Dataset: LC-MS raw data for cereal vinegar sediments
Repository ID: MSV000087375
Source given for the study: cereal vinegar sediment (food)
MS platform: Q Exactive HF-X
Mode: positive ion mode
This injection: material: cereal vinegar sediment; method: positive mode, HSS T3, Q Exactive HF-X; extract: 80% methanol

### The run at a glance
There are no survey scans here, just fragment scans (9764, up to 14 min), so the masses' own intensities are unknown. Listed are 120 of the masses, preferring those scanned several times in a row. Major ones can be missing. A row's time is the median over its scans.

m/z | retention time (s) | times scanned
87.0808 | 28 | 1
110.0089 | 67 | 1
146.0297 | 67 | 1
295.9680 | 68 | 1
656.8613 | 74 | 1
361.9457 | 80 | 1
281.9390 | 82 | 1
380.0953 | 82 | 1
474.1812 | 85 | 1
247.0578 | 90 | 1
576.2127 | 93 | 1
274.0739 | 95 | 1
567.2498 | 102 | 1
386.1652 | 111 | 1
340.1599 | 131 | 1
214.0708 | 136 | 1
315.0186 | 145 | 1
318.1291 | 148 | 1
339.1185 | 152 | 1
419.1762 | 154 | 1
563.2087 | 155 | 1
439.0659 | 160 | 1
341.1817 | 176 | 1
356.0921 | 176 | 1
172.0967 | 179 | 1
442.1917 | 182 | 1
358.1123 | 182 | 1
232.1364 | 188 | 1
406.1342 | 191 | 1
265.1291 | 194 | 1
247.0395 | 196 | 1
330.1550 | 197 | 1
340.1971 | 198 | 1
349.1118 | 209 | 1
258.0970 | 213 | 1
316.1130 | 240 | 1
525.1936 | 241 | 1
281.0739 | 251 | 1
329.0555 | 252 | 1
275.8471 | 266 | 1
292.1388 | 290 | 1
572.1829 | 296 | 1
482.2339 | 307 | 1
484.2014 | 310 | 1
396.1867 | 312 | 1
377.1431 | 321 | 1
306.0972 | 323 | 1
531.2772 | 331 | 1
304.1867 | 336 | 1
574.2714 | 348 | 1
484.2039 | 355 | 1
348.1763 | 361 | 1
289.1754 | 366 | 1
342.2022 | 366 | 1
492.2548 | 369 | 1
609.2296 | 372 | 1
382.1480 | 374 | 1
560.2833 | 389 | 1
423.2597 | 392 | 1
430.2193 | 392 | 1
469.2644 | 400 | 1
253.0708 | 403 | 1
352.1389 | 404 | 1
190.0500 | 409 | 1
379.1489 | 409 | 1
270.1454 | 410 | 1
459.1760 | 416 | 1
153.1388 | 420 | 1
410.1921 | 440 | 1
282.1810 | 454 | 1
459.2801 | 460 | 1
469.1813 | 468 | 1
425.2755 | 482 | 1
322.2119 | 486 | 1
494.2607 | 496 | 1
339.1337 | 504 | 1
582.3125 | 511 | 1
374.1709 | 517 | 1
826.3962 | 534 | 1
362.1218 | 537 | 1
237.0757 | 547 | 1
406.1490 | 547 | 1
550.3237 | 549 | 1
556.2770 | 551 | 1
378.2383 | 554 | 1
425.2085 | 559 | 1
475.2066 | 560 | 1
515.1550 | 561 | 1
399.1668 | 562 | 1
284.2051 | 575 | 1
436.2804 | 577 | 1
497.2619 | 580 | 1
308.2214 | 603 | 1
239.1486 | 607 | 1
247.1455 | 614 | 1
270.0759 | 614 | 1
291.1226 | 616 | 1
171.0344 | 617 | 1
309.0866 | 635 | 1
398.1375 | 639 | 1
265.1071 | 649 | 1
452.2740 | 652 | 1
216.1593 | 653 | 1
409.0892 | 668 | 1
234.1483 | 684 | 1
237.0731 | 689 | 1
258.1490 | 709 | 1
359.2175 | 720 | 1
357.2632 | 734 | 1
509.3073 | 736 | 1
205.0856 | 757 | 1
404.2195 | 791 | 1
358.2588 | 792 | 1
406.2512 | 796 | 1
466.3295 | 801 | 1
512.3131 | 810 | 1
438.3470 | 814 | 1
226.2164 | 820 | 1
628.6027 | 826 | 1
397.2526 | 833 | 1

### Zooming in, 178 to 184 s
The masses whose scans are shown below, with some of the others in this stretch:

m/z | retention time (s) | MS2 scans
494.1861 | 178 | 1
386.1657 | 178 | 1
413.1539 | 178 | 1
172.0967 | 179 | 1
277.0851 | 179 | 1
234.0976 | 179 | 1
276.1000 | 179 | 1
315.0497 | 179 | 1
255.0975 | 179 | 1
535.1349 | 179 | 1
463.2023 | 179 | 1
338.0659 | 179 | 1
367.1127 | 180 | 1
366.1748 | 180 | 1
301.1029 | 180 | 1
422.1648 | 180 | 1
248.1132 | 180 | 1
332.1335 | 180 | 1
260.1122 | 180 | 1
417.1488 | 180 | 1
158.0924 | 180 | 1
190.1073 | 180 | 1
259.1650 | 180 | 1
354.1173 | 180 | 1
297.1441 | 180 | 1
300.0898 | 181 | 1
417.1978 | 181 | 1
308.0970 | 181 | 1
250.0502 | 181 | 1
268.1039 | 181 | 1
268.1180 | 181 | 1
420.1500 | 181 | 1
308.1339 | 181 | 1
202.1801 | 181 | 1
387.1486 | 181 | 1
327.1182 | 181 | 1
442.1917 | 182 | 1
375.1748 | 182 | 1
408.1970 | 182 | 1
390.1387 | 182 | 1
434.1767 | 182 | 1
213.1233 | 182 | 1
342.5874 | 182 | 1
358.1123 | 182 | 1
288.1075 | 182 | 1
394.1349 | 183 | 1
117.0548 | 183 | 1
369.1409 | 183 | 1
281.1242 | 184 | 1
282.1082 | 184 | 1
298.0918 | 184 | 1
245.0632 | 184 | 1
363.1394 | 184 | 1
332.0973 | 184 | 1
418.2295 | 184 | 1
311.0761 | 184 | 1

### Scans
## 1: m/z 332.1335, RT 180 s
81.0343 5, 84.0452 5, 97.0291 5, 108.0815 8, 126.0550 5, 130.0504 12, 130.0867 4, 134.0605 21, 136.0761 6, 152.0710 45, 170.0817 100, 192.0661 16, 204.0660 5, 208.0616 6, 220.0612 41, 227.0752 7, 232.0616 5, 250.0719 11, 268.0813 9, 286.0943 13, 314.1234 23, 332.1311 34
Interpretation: Ion C14H22NO8+, likely [M+H]+ of C14H21NO8; structure open.
Annotated peaks:
- 286.0943 C12H16NO7+ loss of C2H6O
- 250.0719 C12H12NO5+
- 232.0616 C12H10NO4+
- 220.0612 C11H10NO4+
- 204.0660 C11H10NO3+
- 170.0817 C8H12NO3+ loss of C6H10O5
- 152.0710 C8H10NO2+ loss of C6H12O6
- 136.0761 C8H10NO+ loss of C6H12O7
- 134.0605 C8H8NO+ loss of C6H14O7
- 130.0867 C6H12NO2+
- 130.0504 C5H8NO3+
- 126.0550 C6H8NO2+
- 108.0815 C7H10N+
- 97.0291 C5H5O2+
- 84.0452 C4H6NO+
- 81.0343 C5H5O+

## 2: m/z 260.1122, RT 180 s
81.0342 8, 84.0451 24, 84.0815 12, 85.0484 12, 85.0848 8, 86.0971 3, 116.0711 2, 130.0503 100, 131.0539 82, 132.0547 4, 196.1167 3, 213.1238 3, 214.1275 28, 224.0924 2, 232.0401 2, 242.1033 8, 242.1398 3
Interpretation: Ion C11H18NO6+, likely [M+H]+ of C11H17NO6; structure open.
Annotated peaks:
- 242.1033 C11H16NO5+ loss of H2O
- 130.0503 C5H8NO3+ loss of C6H10O3
- 84.0815 C5H10N+ loss of C6H8O6
- 84.0451 C4H6NO+ loss of C7H12O5
- 81.0342 C5H5O+ loss of C6H13NO5

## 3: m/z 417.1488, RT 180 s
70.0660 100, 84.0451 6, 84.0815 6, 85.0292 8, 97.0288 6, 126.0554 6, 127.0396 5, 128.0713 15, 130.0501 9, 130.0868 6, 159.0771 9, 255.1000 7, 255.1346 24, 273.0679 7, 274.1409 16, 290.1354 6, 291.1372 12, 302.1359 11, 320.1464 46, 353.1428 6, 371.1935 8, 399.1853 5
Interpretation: Small ions: 159.0771 C6H11N2O3+, 130.0868 C6H12NO2+, 130.0501 C5H8NO3+, 128.0713 C6H10NO2+, 127.0396 C6H7O3+, 126.0554 C6H8NO2+, 97.0288 C5H5O2+, 85.0292 C4H5O2+, 84.0815 C5H10N+, 84.0451 C4H6NO+, 70.0660 C4H8N+. Possible markers: 70.0660 (proline immonium).

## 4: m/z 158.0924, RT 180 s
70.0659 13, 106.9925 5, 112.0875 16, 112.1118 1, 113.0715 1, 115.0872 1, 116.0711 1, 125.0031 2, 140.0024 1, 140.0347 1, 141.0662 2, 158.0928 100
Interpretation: Ion C6H12N3O2+, likely [M+H]+ of C6H11N3O2; structure open.
Annotated peaks:
- 158.0928 C6H12N3O2+ precursor
- 141.0662 C6H9N2O2+ loss of NH3
- 116.0711 C5H10NO2+ loss of CH2N2
- 115.0872 C5H11N2O+ loss of HNCO
- 112.0875 C5H10N3+ loss of CH2O2
- 70.0659 C4H8N+ loss of C2H4N2O2
Possible structures for C6H11N3O2 [M+H]+ (probability):
- 0.24 NC1=NCCCC(C(=O)O)N1
- 0.76 not listed

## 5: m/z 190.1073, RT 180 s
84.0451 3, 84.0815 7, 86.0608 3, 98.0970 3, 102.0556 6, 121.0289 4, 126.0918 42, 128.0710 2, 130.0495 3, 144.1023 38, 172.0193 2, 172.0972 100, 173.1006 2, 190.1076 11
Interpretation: Composition C8H16NO4+; not identified further.
Annotated peaks:
- 190.1076 C8H16NO4+ precursor
- 172.0972 C8H14NO3+ loss of H2O
- 144.1023 C7H14NO2+ loss of CH2O2
- 126.0918 C7H12NO+ loss of CH2O2 + H2O
- 102.0556 C4H8NO2+ loss of C4H8O2
- 84.0815 C5H10N+ loss of C3H6O4

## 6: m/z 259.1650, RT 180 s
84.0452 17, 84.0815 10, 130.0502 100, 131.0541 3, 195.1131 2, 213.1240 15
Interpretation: Ion C12H23N2O4+, likely [M+H]+ of C12H22N2O4; structure open. Likely class: Carboxylic acids and derivatives.
Annotated peaks:
- 213.1240 C10H17N2O3+ loss of C2H6O
- 130.0502 C5H8NO3+ loss of C7H15NO
- 84.0815 C5H10N+ loss of C7H13NO4
- 84.0452 C4H6NO+ loss of C8H17NO3

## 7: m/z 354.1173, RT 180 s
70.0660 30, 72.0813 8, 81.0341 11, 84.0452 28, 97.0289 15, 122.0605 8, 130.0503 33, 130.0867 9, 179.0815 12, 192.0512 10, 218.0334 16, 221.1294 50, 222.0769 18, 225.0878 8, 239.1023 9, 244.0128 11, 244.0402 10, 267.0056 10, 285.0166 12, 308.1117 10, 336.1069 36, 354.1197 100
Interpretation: Mass differences fit C5H8O4 to 222.0769. Small ions: 130.0867 C6H12NO2+, 130.0503 C5H8NO3+, 122.0605 C7H8NO+, 97.0289 C5H5O2+, 84.0452 C4H6NO+, 81.0341 C5H5O+, 72.0813 C4H10N+, 70.0660 C4H8N+. Possible markers: 84.0452 (glutamate or glutamine fragment), 70.0660 (proline immonium).

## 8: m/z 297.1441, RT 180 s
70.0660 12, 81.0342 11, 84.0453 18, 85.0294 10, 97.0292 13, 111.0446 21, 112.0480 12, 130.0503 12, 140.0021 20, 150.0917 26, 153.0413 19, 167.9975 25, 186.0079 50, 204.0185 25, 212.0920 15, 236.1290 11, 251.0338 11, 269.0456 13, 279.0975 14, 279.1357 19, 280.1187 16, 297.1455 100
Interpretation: Tentative composition C14H21N2O5+. This ion alone may not settle the call.
Annotated peaks:
- 297.1455 C14H21N2O5+ precursor
- 280.1187 C14H18NO5+ loss of NH3
- 279.1357 C14H19N2O4+ loss of H2O
- 236.1290 C13H18NO3+ loss of CH3NO2
- 212.0920 C10H14NO4+ loss of C4H7NO
- 150.0917 C9H12NO+ loss of C5H9NO4
- 130.0503 C5H8NO3+ loss of C9H13NO2
- 111.0446 C6H7O2+ loss of C8H14N2O3
- 97.0292 C5H5O2+
- 85.0294 C4H5O2+
- 84.0453 C4H6NO+
- 81.0342 C5H5O+
- 70.0660 C4H8N+

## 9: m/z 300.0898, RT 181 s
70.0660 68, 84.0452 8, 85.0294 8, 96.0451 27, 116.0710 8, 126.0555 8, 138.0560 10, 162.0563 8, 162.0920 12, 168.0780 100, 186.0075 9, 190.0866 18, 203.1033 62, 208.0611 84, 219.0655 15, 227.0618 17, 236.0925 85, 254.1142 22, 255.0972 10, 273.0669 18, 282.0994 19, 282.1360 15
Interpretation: Small ions: 138.0560 C7H8NO2+, 126.0555 C6H8NO2+, 116.0710 C5H10NO2+, 96.0451 C5H6NO+, 84.0452 C4H6NO+, 70.0660 C4H8N+. Possible markers: 70.0660 (proline immonium).

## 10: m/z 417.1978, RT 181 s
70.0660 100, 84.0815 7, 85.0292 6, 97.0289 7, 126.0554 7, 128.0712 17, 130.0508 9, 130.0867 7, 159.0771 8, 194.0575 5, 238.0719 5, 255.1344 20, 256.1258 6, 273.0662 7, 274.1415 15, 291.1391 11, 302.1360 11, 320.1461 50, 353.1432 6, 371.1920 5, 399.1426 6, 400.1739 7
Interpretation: Formula candidates: C17H29N4O8+ 0.85. If right, neutral C17H28N4O8, [M+H]+. If C17H29N4O8+: fragment formulas: 400.1739 C17H26N3O8+, 320.1461 C12H22N3O7+, 302.1360 C12H20N3O6+, 274.1415 C11H20N3O5+, 255.1344 C12H19N2O4+, 238.0719 C11H12NO5+, 194.0575 C8H8N3O3+, 159.0771 C6H11N2O3+, 130.0867 C6H12NO2+, 130.0508 C5H8NO3+, 128.0712 C6H10NO2+, 126.0554 C6H8NO2+, 97.0289 C5H5O2+, 85.0292 C4H5O2+, 84.0815 C5H10N+, 70.0660 C4H8N+.

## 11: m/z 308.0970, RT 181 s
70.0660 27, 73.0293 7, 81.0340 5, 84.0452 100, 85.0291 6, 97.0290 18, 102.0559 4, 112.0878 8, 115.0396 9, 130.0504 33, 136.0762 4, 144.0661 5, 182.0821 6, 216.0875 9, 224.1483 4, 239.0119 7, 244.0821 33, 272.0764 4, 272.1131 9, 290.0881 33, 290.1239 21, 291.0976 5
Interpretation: Tentative composition C11H18NO9+. Likely class: Carboxylic acids and derivatives.
Annotated peaks:
- 290.0881 C11H16NO8+ loss of H2O
- 244.0821 C10H14NO6+ loss of CH2O2 + H2O
- 216.0875 C9H14NO5+ loss of C2H4O4
- 182.0821 C9H12NO3+ loss of C2H6O6
- 144.0661 C6H10NO3+ loss of C5H8O6
- 136.0762 C8H10NO+ loss of C3H8O8
- 130.0504 C5H8NO3+ loss of C6H10O6
- 115.0396 C5H7O3+ loss of C6H11NO6
- 97.0290 C5H5O2+
- 85.0291 C4H5O2+
- 84.0452 C4H6NO+
- 81.0340 C5H5O+
- 73.0293 C3H5O2+
- 70.0660 C4H8N+

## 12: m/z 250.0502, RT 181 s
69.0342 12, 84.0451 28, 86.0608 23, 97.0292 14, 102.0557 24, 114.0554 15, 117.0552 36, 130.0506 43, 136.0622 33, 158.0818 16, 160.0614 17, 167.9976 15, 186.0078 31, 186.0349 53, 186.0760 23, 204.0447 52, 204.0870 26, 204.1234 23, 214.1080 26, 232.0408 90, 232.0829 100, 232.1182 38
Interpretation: Mass differences fit H2O to 232.0408, CH2O2 to 204.0447, CH2O2 + H2O to 186.0349. Small ions: 160.0614 C6H10NO4+, 158.0818 C7H12NO3+, 136.0622 C5H6N5+, 130.0506 C5H8NO3+, 117.0552 C5H9O3+, 114.0554 C5H8NO2+, 102.0557 C4H8NO2+, 97.0292 C5H5O2+, 86.0608 C4H8NO+, 84.0451 C4H6NO+, 69.0342 C4H5O+. Possible markers: 136.0622 (protonated adenine), 84.0451 (glutamate or glutamine fragment).

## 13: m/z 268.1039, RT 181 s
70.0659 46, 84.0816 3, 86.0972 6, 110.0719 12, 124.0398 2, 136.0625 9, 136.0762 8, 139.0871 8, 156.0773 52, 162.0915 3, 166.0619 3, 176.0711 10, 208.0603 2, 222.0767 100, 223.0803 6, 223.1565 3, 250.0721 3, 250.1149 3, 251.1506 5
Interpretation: Ion C10H14N5O4+, likely [M+H]+ of C10H13N5O4; structure open.
Annotated peaks:
- 222.0767 C9H10N4O3+•
- 156.0773 C6H10N3O2+ loss of C4H4N2O2
- 139.0871 C7H11N2O+ loss of C3H3N3O3
- 136.0762 C8H10NO+ loss of C2H4N4O3
- 136.0625 C5H6N5+ loss of C5H8O4
- 110.0719 C5H8N3+ loss of C5H6N2O4
- 70.0659 C4H8N+ loss of C6H6N4O4

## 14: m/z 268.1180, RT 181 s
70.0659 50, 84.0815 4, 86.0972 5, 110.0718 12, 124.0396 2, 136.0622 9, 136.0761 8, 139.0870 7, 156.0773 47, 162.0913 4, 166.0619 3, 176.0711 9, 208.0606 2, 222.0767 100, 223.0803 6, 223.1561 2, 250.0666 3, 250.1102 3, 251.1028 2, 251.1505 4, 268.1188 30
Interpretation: Tentative composition C13H18NO5+.
Annotated peaks:
- 268.1188 C13H18NO5+ precursor
- 222.0767 C11H12NO4+ loss of C2H6O
- 176.0711 C10H10NO2+ loss of C3H8O3
- 136.0761 C8H10NO+ loss of C5H8O4
- 86.0972 C5H12N+ loss of C8H6O5
- 70.0659 C4H8N+ loss of C9H10O5

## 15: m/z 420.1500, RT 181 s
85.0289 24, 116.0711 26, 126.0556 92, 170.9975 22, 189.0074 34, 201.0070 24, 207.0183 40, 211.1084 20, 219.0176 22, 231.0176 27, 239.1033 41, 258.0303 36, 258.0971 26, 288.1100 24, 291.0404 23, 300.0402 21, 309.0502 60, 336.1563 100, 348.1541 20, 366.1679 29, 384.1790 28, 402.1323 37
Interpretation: Mass differences fit C5H8O4 to 288.1100. Small ions: 126.0556 C6H8NO2+, 116.0711 C5H10NO2+, 85.0289 C4H5O2+.

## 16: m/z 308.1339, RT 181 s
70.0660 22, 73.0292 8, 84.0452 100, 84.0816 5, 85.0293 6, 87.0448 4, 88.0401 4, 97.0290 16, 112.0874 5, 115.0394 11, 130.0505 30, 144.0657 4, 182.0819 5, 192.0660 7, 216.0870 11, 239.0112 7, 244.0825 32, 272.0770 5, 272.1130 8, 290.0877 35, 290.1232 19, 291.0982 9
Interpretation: Composition C12H22NO8+; not identified further.
Annotated peaks:
- 244.0825 C10H14NO6+
- 216.0870 C9H14NO5+ loss of C3H8O3
- 192.0660 C10H10NO3+
- 182.0819 C9H12NO3+
- 130.0505 C5H8NO3+ loss of C7H14O5
- 115.0394 C5H7O3+ loss of C7H15NO5
- 97.0290 C5H5O2+
- 85.0293 C4H5O2+
- 84.0816 C5H10N+
- 84.0452 C4H6NO+
- 73.0292 C3H5O2+
- 70.0660 C4H8N+

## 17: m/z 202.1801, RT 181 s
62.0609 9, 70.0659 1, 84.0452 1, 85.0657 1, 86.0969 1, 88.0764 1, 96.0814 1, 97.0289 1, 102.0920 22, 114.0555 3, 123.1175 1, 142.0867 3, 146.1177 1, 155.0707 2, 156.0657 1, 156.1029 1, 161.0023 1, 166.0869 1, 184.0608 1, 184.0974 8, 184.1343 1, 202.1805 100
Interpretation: Tentatively 4-Hydroxy-1-(2-hydroxyethyl)-2,2,6,6-tetramethylpiperidine, CC1(C)CC(O)CC(C)(C)N1CCO (C11H23NO2, [M+H]+).
Annotated peaks:
- 202.1805 C11H24NO2+ precursor
- 146.1177 C7H16NO2+ loss of C4H8
- 123.1175 C9H15+
- 102.0920 C5H12NO+ loss of C6H12O
- 88.0764 C4H10NO+ loss of C7H14O
- 62.0609 C2H8NO+ loss of C9H16O
Possible structures for C11H23NO2 [M+H]+ (probability):
- 0.61 4-Hydroxy-1-(2-hydroxyethyl)-2,2,6,6-tetramethylpiperidine, CC1(C)CC(O)CC(C)(C)N1CCO
- 0.03 1-(methoxymethyl)-2,2,6,6-tetramethylpiperidin-4-ol, COCN1C(C)(C)CC(O)CC1(C)C
- 0.36 not listed

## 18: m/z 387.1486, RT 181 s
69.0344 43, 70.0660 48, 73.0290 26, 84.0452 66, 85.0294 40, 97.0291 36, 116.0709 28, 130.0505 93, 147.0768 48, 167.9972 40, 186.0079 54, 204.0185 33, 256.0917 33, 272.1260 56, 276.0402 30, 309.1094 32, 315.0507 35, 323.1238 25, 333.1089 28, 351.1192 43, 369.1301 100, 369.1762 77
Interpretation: Small ions: 147.0768 C5H11N2O3+, 130.0505 C5H8NO3+, 116.0709 C5H10NO2+, 97.0291 C5H5O2+, 84.0452 C4H6NO+, 73.0290 C3H5O2+, 70.0660 C4H8N+, 69.0344 C4H5O+. Possible markers: 84.0452 (glutamate or glutamine fragment), 70.0660 (proline immonium).

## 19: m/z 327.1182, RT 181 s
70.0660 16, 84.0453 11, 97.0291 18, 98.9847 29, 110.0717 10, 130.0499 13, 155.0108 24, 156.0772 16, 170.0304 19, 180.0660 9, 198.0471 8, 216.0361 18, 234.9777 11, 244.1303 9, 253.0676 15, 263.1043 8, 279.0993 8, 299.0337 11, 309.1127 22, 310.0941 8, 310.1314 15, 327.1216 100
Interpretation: Mass differences fit NH3 to 310.0941, CH2O2 + H2O to 263.1043. Small ions: 156.0772 C6H10N3O2+, 130.0499 C5H8NO3+, 110.0717 C5H8N3+, 97.0291 C5H5O2+, 84.0453 C4H6NO+, 70.0660 C4H8N+. Possible markers: 110.0717 (histidine immonium), 84.0453 (glutamate or glutamine fragment), 70.0660 (proline immonium).

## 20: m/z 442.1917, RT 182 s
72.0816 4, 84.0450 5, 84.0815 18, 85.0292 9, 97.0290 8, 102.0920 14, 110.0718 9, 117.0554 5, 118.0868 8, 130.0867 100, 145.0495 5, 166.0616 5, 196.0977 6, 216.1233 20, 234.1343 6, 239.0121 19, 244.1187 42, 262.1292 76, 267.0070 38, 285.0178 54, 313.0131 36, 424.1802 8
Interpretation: Ion C17H32NO12+, likely [M+H]+ of C17H31NO12; structure open.
Annotated peaks:
- 262.1292 C11H20NO6+ loss of C6H12O6
- 244.1187 C11H18NO5+ loss of C6H14O7
- 234.1343 C10H20NO5+
- 216.1233 C10H18NO4+
- 196.0977 C10H14NO3+
- 145.0495 C6H9O4+
- 130.0867 C6H12NO2+
- 118.0868 C5H12NO2+
- 117.0554 C5H9O3+
- 102.0920 C5H12NO+
- 97.0290 C5H5O2+
- 85.0292 C4H5O2+
- 84.0815 C5H10N+
- 84.0450 C4H6NO+
- 72.0816 C4H10N+

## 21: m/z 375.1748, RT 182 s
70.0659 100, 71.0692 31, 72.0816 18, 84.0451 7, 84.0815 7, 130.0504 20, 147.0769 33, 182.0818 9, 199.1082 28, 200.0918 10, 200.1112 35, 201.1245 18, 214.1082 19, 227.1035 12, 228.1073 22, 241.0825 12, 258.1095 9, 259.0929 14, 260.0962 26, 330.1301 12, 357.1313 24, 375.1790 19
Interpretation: Small ions: 147.0769 C5H11N2O3+, 130.0504 C5H8NO3+, 84.0815 C5H10N+, 84.0451 C4H6NO+, 72.0816 C4H10N+, 70.0659 C4H8N+. Possible markers: 70.0659 (proline immonium).

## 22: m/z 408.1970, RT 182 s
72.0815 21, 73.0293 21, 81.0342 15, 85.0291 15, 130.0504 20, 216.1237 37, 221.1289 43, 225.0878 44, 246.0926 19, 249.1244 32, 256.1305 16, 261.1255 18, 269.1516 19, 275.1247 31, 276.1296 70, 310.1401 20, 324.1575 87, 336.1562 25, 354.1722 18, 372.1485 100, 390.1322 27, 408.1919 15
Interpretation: Small ions: 130.0504 C5H8NO3+, 85.0291 C4H5O2+, 81.0342 C5H5O+, 73.0293 C3H5O2+, 72.0815 C4H10N+.

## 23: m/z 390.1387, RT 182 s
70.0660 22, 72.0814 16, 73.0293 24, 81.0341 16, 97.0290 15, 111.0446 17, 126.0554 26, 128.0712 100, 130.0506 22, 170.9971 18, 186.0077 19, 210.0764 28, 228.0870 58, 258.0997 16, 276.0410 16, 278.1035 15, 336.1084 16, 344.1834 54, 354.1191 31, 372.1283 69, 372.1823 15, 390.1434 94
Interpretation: Tentative composition C16H24NO10+. This ion alone may not settle the call.
Annotated peaks:
- 390.1434 C16H24NO10+ precursor
- 354.1191 C16H20NO8+ loss of 2 H2O
- 336.1084 C16H18NO7+ loss of 3 H2O
- 278.1035 C14H16NO5+
- 228.0870 C10H14NO5+ loss of C6H10O5
- 210.0764 C10H12NO4+ loss of C6H12O6
- 130.0506 C5H8NO3+
- 128.0712 C6H10NO2+
- 126.0554 C6H8NO2+
- 111.0446 C6H7O2+
- 97.0290 C5H5O2+
- 81.0341 C5H5O+
- 73.0293 C3H5O2+
- 72.0814 C4H10N+
- 70.0660 C4H8N+

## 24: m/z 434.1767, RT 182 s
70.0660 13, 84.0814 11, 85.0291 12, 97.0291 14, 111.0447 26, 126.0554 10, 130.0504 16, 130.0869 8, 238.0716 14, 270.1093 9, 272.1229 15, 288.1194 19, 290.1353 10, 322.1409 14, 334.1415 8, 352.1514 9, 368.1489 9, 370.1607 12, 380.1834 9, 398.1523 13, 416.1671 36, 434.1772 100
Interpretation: Formula candidates: C17H28N3O10+ 0.86. If right, neutral C17H27N3O10, [M+H]+. If C17H28N3O10+: peaks explained: 416.1671 C17H26N3O9+, 352.1514 C16H22N3O6+, 334.1415 C16H20N3O5+, 322.1409 C15H20N3O5+, 290.1353 C11H20N3O6+, 288.1194 C11H18N3O6+, 270.1093 C11H16N3O5+, 238.0716 C11H12NO5+, 130.0869 C6H12NO2+, 130.0504 C5H8NO3+, 126.0554 C6H8NO2+, 111.0447 C6H7O2+, 97.0291 C5H5O2+, 85.0291 C4H5O2+, 84.0814 C5H10N+, 70.0660 C4H8N+. Mass differences fit H2O to 416.1671, C6H10O4 to 288.1194.

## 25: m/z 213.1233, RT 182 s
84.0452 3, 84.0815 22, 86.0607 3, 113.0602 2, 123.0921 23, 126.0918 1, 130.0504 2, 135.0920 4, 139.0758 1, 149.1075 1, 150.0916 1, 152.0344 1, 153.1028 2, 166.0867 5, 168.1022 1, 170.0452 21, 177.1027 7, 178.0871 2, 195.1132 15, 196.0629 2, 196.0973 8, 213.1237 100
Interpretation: Composition C10H17N2O3+; not identified further.
Annotated peaks:
- 213.1237 C10H17N2O3+ precursor
- 196.0973 C10H14NO3+ loss of NH3
- 195.1132 C10H15N2O2+ loss of H2O
- 178.0871 C10H12NO2+ loss of H2O + NH3
- 177.1027 C10H13N2O+ loss of 2 H2O
- 168.1022 C9H14NO2+ loss of CH3NO
- 166.0867 C9H12NO2+ loss of CH5NO
- 153.1028 C8H13N2O+ loss of C2H4O2
- 150.0916 C9H12NO+ loss of CH5NO2
- 149.1075 C9H13N2+ loss of CH2O2 + H2O
- 139.0758 C8H11O2+ loss of C2H6N2O
- 135.0920 C8H11N2+ loss of C2H6O3
- 130.0504 C5H8NO3+ loss of C5H9N
- 126.0918 C7H12NO+ loss of C3H5NO2
- 123.0921 C7H11N2+ loss of C3H6O3
- 113.0602 C6H9O2+ loss of C4H8N2O
- 86.0607 C4H8NO+ loss of C6H9NO2
- 84.0815 C5H10N+ loss of C5H7NO3
- 84.0452 C4H6NO+ loss of C6H11NO2

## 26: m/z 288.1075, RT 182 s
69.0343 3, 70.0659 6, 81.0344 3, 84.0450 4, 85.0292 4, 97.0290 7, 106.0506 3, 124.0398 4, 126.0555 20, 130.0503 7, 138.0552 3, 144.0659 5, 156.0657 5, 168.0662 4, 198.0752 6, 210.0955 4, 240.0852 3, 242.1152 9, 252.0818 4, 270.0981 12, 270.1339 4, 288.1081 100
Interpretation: Composition C12H18NO7+; not identified further.
Annotated peaks:
- 288.1081 C12H18NO7+ precursor
- 270.0981 C12H16NO6+ loss of H2O
- 168.0662 C8H10NO3+ loss of C4H8O4
- 156.0657 C7H10NO3+ loss of C5H8O4
- 144.0659 C6H10NO3+ loss of C6H8O4
- 138.0552 C7H8NO2+ loss of C5H10O5
- 130.0503 C5H8NO3+ loss of C7H10O4
- 126.0555 C6H8NO2+ loss of C6H10O5
- 124.0398 C6H6NO2+ loss of C6H12O5
- 106.0506 C3H8NO3+ loss of C9H10O4
- 97.0290 C5H5O2+ loss of C7H13NO5
- 85.0292 C4H5O2+
- 84.0450 C4H6NO+
- 81.0344 C5H5O+
- 70.0659 C4H8N+
- 69.0343 C4H5O+

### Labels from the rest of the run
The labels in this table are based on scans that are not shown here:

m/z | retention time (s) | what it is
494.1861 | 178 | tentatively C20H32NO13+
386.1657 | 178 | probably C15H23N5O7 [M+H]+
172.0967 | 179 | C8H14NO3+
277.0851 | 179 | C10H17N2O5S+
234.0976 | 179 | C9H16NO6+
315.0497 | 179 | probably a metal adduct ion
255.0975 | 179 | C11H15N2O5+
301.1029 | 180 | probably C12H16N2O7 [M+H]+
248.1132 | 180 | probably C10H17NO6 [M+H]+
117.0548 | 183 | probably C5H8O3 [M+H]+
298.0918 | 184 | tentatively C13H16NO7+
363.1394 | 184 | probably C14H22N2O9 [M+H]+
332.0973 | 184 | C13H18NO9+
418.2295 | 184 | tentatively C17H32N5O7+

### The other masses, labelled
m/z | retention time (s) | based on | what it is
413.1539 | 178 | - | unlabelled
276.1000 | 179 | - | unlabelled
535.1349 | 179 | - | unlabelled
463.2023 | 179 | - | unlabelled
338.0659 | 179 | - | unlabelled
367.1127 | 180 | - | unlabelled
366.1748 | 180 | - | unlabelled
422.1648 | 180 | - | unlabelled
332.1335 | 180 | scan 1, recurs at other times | probably C14H21NO8 [M+H]+ (perhaps background, or a peak's tail)
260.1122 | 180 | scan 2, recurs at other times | probably C11H17NO6 [M+H]+ (perhaps background, or a peak's tail)
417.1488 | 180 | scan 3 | unlabelled
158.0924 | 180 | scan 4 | probably C6H11N3O2 [M+H]+
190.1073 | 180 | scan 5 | C8H16NO4+
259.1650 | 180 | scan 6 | probably C12H22N2O4 [M+H]+
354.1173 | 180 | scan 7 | unlabelled
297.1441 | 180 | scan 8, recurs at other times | tentatively C14H21N2O5+ (perhaps background, or a peak's tail)
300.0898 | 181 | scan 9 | unlabelled
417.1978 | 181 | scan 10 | unlabelled
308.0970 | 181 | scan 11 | tentatively C11H18NO9+
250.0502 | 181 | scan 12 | unlabelled
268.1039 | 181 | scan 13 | probably C10H13N5O4 [M+H]+
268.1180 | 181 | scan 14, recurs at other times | tentatively C13H18NO5+ (perhaps background, or a peak's tail)
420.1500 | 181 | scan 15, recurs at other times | unlabelled (perhaps background, or a peak's tail)
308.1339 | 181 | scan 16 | C12H22NO8+
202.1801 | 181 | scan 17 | tentatively 4-Hydroxy-1-(2-hydroxyethyl)-2,2,6,6-tetramethylpiperidine, C11H23NO2 [M+H]+, usually a lab contaminant
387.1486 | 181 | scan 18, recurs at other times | unlabelled (perhaps background, or a peak's tail)
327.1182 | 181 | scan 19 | unlabelled
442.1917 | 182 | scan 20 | probably C17H31NO12 [M+H]+
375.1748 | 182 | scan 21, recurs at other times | unlabelled (perhaps background, or a peak's tail)
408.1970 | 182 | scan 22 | unlabelled
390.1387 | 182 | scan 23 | tentatively C16H24NO10+
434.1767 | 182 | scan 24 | unlabelled
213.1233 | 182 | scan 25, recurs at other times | C10H17N2O3+ (perhaps background, or a peak's tail)
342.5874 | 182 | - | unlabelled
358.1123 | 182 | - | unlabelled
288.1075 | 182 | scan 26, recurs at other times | C12H18NO7+ (perhaps background, or a peak's tail)
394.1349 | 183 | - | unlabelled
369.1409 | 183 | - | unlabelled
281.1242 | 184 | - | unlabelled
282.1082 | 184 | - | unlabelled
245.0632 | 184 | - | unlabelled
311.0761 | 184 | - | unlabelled